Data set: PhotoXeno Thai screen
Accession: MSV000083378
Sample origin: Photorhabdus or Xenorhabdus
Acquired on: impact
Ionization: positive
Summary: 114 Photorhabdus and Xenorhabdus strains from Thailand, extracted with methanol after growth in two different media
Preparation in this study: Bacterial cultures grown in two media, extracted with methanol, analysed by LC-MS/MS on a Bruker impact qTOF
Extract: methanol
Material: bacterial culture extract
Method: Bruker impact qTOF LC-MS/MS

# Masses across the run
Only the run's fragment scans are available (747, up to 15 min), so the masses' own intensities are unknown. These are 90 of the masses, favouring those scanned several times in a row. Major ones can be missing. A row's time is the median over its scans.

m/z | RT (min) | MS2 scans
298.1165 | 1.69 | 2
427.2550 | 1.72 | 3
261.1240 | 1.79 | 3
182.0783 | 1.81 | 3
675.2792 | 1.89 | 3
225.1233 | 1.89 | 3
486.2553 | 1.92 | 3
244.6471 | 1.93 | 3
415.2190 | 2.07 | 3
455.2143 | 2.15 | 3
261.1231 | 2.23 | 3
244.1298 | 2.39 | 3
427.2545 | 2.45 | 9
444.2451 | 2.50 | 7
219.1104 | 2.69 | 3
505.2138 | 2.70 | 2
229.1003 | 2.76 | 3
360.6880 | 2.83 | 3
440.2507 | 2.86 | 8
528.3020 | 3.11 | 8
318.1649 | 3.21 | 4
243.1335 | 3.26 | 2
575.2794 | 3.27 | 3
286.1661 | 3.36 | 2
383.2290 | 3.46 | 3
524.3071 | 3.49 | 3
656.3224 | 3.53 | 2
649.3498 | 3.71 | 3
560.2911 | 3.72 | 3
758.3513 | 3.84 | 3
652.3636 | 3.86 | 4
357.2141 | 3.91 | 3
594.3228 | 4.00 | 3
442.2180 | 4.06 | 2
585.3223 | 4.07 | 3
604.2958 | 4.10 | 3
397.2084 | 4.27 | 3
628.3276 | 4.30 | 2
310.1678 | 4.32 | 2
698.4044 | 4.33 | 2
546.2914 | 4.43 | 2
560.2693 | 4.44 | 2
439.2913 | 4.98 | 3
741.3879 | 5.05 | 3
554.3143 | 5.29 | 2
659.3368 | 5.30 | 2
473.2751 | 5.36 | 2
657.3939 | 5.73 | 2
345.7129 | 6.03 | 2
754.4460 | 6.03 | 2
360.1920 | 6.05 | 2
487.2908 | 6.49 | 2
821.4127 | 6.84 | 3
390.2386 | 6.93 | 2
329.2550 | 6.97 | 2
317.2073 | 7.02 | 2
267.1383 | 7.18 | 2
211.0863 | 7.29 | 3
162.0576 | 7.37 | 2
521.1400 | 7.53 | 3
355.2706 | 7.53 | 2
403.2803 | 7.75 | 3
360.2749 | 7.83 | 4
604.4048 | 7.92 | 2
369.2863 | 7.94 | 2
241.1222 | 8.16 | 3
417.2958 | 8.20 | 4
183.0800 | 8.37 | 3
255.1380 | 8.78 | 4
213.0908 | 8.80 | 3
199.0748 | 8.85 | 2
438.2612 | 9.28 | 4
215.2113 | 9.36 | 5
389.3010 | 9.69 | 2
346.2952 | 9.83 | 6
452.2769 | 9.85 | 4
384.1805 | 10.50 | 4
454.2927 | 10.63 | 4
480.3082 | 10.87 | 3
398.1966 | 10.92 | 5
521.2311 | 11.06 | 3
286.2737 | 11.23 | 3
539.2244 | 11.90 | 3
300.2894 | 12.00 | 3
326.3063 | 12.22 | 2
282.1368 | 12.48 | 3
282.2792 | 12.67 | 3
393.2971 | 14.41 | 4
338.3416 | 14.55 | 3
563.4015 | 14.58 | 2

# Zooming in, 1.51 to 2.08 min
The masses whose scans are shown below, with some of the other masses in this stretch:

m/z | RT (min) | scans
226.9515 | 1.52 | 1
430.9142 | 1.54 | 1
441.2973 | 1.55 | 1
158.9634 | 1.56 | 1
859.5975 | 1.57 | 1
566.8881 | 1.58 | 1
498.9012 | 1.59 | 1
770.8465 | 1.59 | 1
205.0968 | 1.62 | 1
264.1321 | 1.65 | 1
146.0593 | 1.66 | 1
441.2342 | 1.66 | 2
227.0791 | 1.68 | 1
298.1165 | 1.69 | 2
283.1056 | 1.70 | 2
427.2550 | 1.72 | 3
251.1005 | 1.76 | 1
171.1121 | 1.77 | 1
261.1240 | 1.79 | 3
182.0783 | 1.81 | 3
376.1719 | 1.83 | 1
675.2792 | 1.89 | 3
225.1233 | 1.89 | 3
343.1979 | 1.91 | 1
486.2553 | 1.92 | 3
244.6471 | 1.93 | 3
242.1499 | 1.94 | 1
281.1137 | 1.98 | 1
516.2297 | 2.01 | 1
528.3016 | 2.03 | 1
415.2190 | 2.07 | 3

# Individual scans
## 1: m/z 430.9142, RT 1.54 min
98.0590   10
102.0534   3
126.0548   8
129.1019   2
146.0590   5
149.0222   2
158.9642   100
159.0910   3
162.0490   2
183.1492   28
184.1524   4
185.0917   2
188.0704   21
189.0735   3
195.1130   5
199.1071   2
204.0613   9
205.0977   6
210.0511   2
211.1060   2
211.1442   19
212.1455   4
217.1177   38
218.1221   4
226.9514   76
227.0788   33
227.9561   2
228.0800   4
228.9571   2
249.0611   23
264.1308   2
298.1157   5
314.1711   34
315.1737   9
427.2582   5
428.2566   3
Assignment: Likely salt cluster ion. A better scan would help confirm this.

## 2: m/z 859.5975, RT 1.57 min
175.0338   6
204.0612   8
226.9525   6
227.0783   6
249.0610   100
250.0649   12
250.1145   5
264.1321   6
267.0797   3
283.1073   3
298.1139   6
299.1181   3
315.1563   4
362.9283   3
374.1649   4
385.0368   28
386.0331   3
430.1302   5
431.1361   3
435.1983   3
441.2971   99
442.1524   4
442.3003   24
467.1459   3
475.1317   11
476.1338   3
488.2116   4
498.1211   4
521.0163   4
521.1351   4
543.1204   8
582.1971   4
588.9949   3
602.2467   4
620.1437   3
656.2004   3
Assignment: Ion formula C52H84NaO8+; adduct and structure open. A better scan would help confirm this.
Assigned peaks: m/z 249.0610 C9H13O8+; m/z 175.0338 C8H8NaO3+

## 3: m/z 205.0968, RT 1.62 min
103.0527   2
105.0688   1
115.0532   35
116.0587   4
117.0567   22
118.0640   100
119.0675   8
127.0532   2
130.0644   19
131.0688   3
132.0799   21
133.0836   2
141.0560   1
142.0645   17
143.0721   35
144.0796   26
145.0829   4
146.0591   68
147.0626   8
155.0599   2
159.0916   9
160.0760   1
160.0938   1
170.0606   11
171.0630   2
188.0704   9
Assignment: Level 2: Tryptophan | C11H12N2O2 | [M+H]+ | NC(Cc1c[nH]c2ccccc12)C(=O)O.
Assigned peaks: m/z 188.0704 C11H10NO2+ loss of NH3; m/z 170.0606 C11H8NO+ loss of H2O + NH3; m/z 159.0916 C10H11N2+ tryptophan immonium; m/z 146.0591 C9H8NO+ loss of C2H5NO; m/z 144.0796 C10H10N+ loss of CH3NO2; m/z 142.0645 C10H8N+ loss of CH5NO2; m/z 132.0799 C9H10N+ loss of C2H3NO2; m/z 130.0644 C9H8N+ indolylmethyl (quinolinium); m/z 127.0532 C10H7+ loss of CH6N2O2; m/z 118.0640 C8H8N+ loss of C3H5NO2; m/z 115.0532 C9H7+ loss of C2H6N2O2

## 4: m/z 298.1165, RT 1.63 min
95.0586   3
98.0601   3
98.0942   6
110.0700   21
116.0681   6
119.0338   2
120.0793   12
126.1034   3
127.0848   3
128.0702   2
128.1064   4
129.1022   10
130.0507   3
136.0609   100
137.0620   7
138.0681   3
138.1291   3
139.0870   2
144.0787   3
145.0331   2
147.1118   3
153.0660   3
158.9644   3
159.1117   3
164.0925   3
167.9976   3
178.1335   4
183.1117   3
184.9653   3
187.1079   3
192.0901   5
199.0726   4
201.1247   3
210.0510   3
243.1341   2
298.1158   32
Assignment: Tentative composition C11H16N5O5+. A better scan would help confirm this.
Assigned peaks: m/z 298.1158 C11H16N5O5+ precursor; m/z 178.1335 C10H16N3+; m/z 136.0609 C5H6N5+; m/z 129.1022 C6H13N2O+; m/z 128.1064 C7H14NO+; m/z 110.0700 C5H8N3+; m/z 98.0942 C6H12N+

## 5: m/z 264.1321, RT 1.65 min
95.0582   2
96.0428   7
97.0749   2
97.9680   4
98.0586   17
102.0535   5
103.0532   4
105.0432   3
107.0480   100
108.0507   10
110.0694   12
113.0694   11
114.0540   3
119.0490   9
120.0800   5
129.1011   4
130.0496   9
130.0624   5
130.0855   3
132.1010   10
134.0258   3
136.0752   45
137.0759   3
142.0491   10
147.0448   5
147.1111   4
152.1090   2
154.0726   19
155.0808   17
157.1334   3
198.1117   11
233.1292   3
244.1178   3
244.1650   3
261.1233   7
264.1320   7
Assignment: Formula candidates: C13H18N3O3+, score 0.61. Top candidate: [M+H]+ of C13H17N3O3. If C13H18N3O3+: assigned ions: 198.1117 C10H16NO3+, 155.0808 C7H11N2O2+, 147.0448 C9H7O2+, 142.0491 C6H8NO3+, 136.0752 C8H10NO+, 132.1010 C6H14NO2+, 130.0496 C5H8NO3+, 119.0490 C8H7O+, 113.0694 C5H9N2O+, 110.0694 C5H8N3+, 107.0480 C7H7O+, 103.0532 C8H7+, 102.0535 C4H8NO2+, 98.0586 C5H8NO+, 96.0428 C5H6NO+. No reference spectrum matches.

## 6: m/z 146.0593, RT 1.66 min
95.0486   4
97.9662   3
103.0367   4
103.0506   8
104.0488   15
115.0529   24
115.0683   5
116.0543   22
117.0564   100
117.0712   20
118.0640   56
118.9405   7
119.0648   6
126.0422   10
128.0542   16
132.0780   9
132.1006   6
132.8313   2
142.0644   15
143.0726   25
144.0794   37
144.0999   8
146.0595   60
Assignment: Ion formula C9H8NO+; adduct and structure open. A better scan would help confirm this.
Assigned peaks: m/z 146.0595 C9H8NO+ precursor; m/z 118.0640 C8H8N+ loss of CO; m/z 104.0488 C7H6N+ loss of C2H2O

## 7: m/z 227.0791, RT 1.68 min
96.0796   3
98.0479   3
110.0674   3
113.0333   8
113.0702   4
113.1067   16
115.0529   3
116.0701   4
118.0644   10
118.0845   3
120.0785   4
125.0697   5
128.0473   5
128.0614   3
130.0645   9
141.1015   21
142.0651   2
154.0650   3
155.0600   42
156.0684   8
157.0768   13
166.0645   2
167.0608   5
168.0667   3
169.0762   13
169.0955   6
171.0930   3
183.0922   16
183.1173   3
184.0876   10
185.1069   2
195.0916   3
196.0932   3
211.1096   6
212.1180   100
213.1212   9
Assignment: Comes out with scan 3, and together they fit one molecule, C11H12N2O2, as [M+H]+ there and [M+Na]+ here. That would make the ion C11H12N2NaO2+.

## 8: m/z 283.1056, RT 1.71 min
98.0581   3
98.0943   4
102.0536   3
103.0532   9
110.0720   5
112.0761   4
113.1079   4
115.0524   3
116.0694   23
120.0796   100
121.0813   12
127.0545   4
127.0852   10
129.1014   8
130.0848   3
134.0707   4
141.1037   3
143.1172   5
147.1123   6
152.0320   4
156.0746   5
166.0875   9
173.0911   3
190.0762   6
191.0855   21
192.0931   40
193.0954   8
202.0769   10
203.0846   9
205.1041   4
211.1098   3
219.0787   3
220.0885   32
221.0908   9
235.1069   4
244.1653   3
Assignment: [M+Na]+ of C14H16N2O3; probably cyclo(tyrosyl-prolyl), O=C1NC(Cc2ccc(O)cc2)C(=O)N2CCCC12 or a near isomer. Another ion of the same compound would help confirm this.
Assigned peaks: m/z 235.1069 C12H15N2O3+ loss of C2HNa; m/z 129.1014 C6H13N2O+; m/z 116.0694 C5H10NO2+; m/z 113.1079 C6H13N2+; m/z 112.0761 C6H10NO+; m/z 103.0532 C8H7+

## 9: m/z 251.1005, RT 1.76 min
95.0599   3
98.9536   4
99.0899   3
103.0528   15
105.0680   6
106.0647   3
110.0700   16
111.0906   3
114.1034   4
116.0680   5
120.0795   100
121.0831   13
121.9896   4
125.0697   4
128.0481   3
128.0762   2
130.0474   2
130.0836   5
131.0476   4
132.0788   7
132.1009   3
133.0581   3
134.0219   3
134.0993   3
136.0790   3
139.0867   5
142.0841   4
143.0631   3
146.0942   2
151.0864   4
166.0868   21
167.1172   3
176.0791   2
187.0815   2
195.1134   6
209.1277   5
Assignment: Tentative composition C12H15N2O4+.
Assigned peaks: m/z 195.1134 C10H15N2O2+ loss of C2O2; m/z 166.0868 C9H12NO2+ loss of C3H3NO2; m/z 151.0864 C8H11N2O+; m/z 139.0867 C7H11N2O+; m/z 132.0788 C9H10N+; m/z 131.0476 C9H7O+; m/z 125.0697 C6H9N2O+; m/z 105.0680 C8H9+; m/z 103.0528 C8H7+

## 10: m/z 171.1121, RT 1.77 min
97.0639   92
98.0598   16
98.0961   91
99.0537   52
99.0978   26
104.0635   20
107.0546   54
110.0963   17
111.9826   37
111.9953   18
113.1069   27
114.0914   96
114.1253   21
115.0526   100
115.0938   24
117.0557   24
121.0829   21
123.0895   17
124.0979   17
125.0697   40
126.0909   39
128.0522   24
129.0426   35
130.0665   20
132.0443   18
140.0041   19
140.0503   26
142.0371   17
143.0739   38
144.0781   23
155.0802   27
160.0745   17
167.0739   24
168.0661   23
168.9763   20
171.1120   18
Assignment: Tentative composition C8H15N2O2+. Some main peaks are unassigned, so the spectrum may be mixed.

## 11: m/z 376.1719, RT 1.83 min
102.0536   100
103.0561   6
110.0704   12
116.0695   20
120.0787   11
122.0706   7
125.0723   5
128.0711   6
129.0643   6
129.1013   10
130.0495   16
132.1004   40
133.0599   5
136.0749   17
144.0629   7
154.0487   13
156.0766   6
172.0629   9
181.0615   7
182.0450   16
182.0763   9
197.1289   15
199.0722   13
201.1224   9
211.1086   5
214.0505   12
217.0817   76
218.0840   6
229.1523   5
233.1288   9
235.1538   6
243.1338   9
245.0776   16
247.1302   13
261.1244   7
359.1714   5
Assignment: Ion C15H26N3O8+, likely [M+H]+ of C15H25N3O8; structure open.
Assigned peaks: m/z 261.1244 C14H17N2O3+; m/z 243.1338 C11H19N2O4+; m/z 235.1538 C11H23O5+; m/z 233.1288 C13H17N2O2+; m/z 229.1523 C11H21N2O3+; m/z 217.0817 C8H13N2O5+; m/z 214.0505 C12H8NO3+; m/z 201.1224 C9H17N2O3+; m/z 197.1289 C10H17N2O2+; m/z 182.0763 C4H12N3O5+; m/z 182.0450 C8H8NO4+; m/z 181.0615 C8H9N2O3+; m/z 156.0766 C6H10N3O2+; m/z 154.0487 C7H8NO3+; m/z 144.0629 C6H10NO3+; m/z 136.0749 C8H10NO+; m/z 133.0599 C4H9N2O3+; m/z 132.1004 C6H14NO2+; m/z 130.0495 C5H8NO3+; m/z 129.1013 C6H13N2O+; m/z 129.0643 C5H9N2O2+; m/z 128.0711 C6H10NO2+; m/z 122.0706 C6H8N3+; m/z 116.0695 C5H10NO2+; m/z 110.0704 C5H8N3+; m/z 102.0536 C4H8NO2+
Possible structures for C15H25N3O8 [M+H]+ (probability): Asp-Glu-Ile, CCC(C)C(NC(=O)C(CCC(=O)O)NC(=O)C(N)CC(=O)O)C(=O)O 7%; Asp-Glu-Leu, CC(C)CC(NC(=O)C(CCC(=O)O)NC(=O)C(N)CC(=O)O)C(=O)O 6%; not listed 87%

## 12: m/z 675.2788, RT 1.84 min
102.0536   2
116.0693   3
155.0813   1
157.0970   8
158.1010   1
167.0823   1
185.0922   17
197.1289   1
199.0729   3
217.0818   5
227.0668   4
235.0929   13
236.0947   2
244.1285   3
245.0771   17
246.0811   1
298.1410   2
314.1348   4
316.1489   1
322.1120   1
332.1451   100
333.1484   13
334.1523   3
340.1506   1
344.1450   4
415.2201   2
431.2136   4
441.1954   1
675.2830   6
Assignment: Ion C27H43N6O14+, likely [M+H]+ of C27H42N6O14; structure open.
Assigned peaks: m/z 675.2830 C27H43N6O14+ precursor; m/z 185.0922 C8H13N2O3+; m/z 157.0970 C7H13N2O2+

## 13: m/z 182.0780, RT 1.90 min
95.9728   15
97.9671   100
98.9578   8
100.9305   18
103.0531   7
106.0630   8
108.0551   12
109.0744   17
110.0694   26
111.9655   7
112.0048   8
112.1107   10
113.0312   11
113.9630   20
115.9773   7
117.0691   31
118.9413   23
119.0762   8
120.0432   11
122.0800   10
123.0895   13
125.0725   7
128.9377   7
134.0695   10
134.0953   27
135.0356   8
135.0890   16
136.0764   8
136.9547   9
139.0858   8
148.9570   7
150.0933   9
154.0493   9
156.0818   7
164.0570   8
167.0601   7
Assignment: No formula scored well. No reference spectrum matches.

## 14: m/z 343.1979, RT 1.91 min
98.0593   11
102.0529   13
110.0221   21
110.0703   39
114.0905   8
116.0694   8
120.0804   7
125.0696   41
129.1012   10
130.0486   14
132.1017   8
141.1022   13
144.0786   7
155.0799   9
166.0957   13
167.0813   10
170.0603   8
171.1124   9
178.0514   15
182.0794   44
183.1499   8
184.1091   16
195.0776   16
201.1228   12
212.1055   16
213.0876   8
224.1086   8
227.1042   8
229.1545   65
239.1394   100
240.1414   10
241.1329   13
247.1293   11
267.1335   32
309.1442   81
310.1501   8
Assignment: Ion C15H27N4O5+, likely [M+H]+ of C15H26N4O5; structure open.
Assigned peaks: m/z 267.1335 C13H19N2O4+ loss of C2H8N2O; m/z 247.1293 C10H19N2O5+ loss of C5H8N2; m/z 239.1394 C12H19N2O3+; m/z 229.1545 C11H21N2O3+; m/z 212.1055 C14H14NO+; m/z 201.1228 C9H17N2O3+; m/z 183.1499 C10H19N2O+; m/z 182.0794 C9H12NO3+; m/z 171.1124 C8H15N2O2+; m/z 170.0603 C11H8NO+; m/z 167.0813 C8H11N2O2+; m/z 166.0957 C8H12N3O+; m/z 155.0799 C7H11N2O2+; m/z 144.0786 C10H10N+; m/z 141.1022 C7H13N2O+; m/z 132.1017 C6H14NO2+; m/z 130.0486 C5H8NO3+; m/z 129.1012 C6H13N2O+; m/z 125.0696 C6H9N2O+; m/z 116.0694 C5H10NO2+; m/z 114.0905 C6H12NO+; m/z 110.0703 C5H8N3+; m/z 110.0221 C5H4NO2+; m/z 98.0593 C5H8NO+

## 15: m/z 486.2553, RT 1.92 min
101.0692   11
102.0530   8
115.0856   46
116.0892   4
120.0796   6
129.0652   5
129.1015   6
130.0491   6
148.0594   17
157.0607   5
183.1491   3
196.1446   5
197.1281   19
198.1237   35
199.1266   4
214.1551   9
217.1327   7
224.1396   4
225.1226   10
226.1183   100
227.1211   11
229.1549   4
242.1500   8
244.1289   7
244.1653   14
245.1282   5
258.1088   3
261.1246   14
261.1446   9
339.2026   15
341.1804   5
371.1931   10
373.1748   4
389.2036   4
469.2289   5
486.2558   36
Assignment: Ion C21H36N5O8+, likely [M+H]+ of C21H35N5O8; structure open.
Assigned peaks: m/z 486.2558 C21H36N5O8+ precursor; m/z 469.2289 C21H33N4O8+ loss of NH3; m/z 373.1748 C20H25N2O5+; m/z 226.1183 C10H16N3O3+; m/z 225.1226 C11H17N2O3+; m/z 217.1327 C13H17N2O+; m/z 198.1237 C9H16N3O2+; m/z 197.1281 C10H17N2O2+; m/z 157.0607 C6H9N2O3+; m/z 130.0491 C5H8NO3+; m/z 129.1015 C6H13N2O+; m/z 129.0652 C5H9N2O2+; m/z 115.0856 C5H11N2O+; m/z 101.0692 C4H9N2O+

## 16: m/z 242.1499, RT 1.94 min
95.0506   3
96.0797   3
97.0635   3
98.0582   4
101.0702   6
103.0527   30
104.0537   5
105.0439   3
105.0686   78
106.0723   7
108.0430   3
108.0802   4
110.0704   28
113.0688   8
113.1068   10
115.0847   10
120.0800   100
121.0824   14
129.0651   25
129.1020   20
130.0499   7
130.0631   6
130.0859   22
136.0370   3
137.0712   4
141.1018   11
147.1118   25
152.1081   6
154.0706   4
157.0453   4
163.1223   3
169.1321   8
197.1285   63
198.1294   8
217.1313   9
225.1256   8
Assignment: Tentative composition C11H20N3O3+. A better scan would help confirm this.
Assigned peaks: m/z 197.1285 C10H17N2O2+ loss of CH3NO; m/z 169.1321 C9H17N2O+ loss of C2H3NO2; m/z 147.1118 C6H15N2O2+ loss of C5H5NO; m/z 141.1018 C7H13N2O+; m/z 137.0712 C7H9N2O+; m/z 130.0859 C6H12NO2+; m/z 130.0631 C9H8N+; m/z 130.0499 C5H8NO3+; m/z 129.1020 C6H13N2O+; m/z 129.0651 C5H9N2O2+; m/z 115.0847 C5H11N2O+; m/z 113.1068 C6H13N2+; m/z 113.0688 C5H9N2O+; m/z 110.0704 C5H8N3+; m/z 108.0802 C7H10N+; m/z 105.0686 C8H9+; m/z 103.0527 C8H7+; m/z 101.0702 C4H9N2O+; m/z 98.0582 C5H8NO+

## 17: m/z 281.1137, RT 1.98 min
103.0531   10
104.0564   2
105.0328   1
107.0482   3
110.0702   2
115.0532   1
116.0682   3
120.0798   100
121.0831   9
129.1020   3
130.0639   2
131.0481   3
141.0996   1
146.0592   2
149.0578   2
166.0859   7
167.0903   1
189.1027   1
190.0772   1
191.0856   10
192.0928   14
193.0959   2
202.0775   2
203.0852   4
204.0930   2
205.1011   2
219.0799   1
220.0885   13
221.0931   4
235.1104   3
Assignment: Ion C13H17N2O5+, likely [M+H]+ of C13H16N2O5; structure open.
Assigned peaks: m/z 166.0859 C9H12NO2+; m/z 103.0531 C8H7+

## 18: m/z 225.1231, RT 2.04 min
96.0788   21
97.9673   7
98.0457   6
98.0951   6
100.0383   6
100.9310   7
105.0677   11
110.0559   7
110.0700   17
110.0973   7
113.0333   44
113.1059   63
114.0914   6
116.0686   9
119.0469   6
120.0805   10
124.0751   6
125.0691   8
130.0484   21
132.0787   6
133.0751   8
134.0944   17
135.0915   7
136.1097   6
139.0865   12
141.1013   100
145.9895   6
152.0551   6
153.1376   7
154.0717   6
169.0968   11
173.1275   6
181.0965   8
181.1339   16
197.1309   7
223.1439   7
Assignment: Tentative composition C11H17N2O3+.
Assigned peaks: m/z 181.1339 C10H17N2O+ loss of CO2; m/z 181.0965 C9H13N2O2+ loss of C2H4O; m/z 169.0968 C8H13N2O2+ loss of C3H4O; m/z 153.1376 C9H17N2+ loss of C2O3; m/z 141.1013 C7H13N2O+ loss of C4H4O2; m/z 139.0865 C7H11N2O+ loss of C4H6O2; m/z 136.1097 C9H14N+ loss of C2H3NO3; m/z 135.0915 C8H11N2+ loss of C3H6O3; m/z 134.0944 C9H12N+ loss of C2H5NO3; m/z 133.0751 C8H9N2+ loss of C3H8O3; m/z 132.0787 C9H10N+ loss of C2H7NO3; m/z 130.0484 C5H8NO3+ loss of C6H9N; m/z 125.0691 C6H9N2O+; m/z 124.0751 C7H10NO+; m/z 119.0469 C8H7O+; m/z 116.0686 C5H10NO2+; m/z 114.0914 C6H12NO+; m/z 113.1059 C6H13N2+; m/z 113.0333 C4H5N2O2+; m/z 110.0973 C7H12N+; m/z 105.0677 C8H9+; m/z 100.0383 C4H6NO2+; m/z 98.0951 C6H12N+; m/z 96.0788 C6H10N+

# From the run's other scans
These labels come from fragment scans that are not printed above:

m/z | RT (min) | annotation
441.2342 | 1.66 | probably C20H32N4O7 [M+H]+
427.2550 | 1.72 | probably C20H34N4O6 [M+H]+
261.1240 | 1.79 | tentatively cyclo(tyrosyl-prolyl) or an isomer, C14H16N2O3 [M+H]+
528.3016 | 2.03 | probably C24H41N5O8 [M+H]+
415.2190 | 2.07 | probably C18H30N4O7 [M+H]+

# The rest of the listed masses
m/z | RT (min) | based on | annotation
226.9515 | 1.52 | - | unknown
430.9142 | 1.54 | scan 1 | probably a salt cluster ion
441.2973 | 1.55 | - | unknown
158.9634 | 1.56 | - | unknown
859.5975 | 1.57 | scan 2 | probably C52H84NaO8+
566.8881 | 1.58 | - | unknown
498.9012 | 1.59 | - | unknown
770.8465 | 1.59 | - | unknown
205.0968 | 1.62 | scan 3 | putatively Tryptophan, C11H12N2O2 [M+H]+
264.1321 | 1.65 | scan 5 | unknown
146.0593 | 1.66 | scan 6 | probably C9H8NO+
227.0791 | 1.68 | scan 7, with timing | probably [M+Na]+ of the molecule that gives 205.0968 (putatively Tryptophan)
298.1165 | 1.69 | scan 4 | tentatively C11H16N5O5+
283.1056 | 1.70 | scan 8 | likely cyclo(tyrosyl-prolyl) or an isomer, C14H16N2O3 [M+Na]+
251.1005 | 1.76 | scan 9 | tentatively C12H15N2O4+
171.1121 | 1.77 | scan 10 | tentatively C8H15N2O2+ (the spectrum may be mixed)
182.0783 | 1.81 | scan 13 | unknown
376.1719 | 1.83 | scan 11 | probably C15H25N3O8 [M+H]+
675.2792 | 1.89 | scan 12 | probably C27H42N6O14 [M+H]+
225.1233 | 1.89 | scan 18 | tentatively C11H17N2O3+
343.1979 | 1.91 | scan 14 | probably C15H26N4O5 [M+H]+
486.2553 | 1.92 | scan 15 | probably C21H35N5O8 [M+H]+
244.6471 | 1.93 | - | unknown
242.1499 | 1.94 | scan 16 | tentatively C11H20N3O3+
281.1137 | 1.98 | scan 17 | probably C13H16N2O5 [M+H]+
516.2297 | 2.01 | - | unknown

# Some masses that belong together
- At 1.62 min, 2 masses probably come from one molecule, putatively Tryptophan (C11H12N2O2): 205.0968 [M+H]+ and 227.0791 [M+Na]+.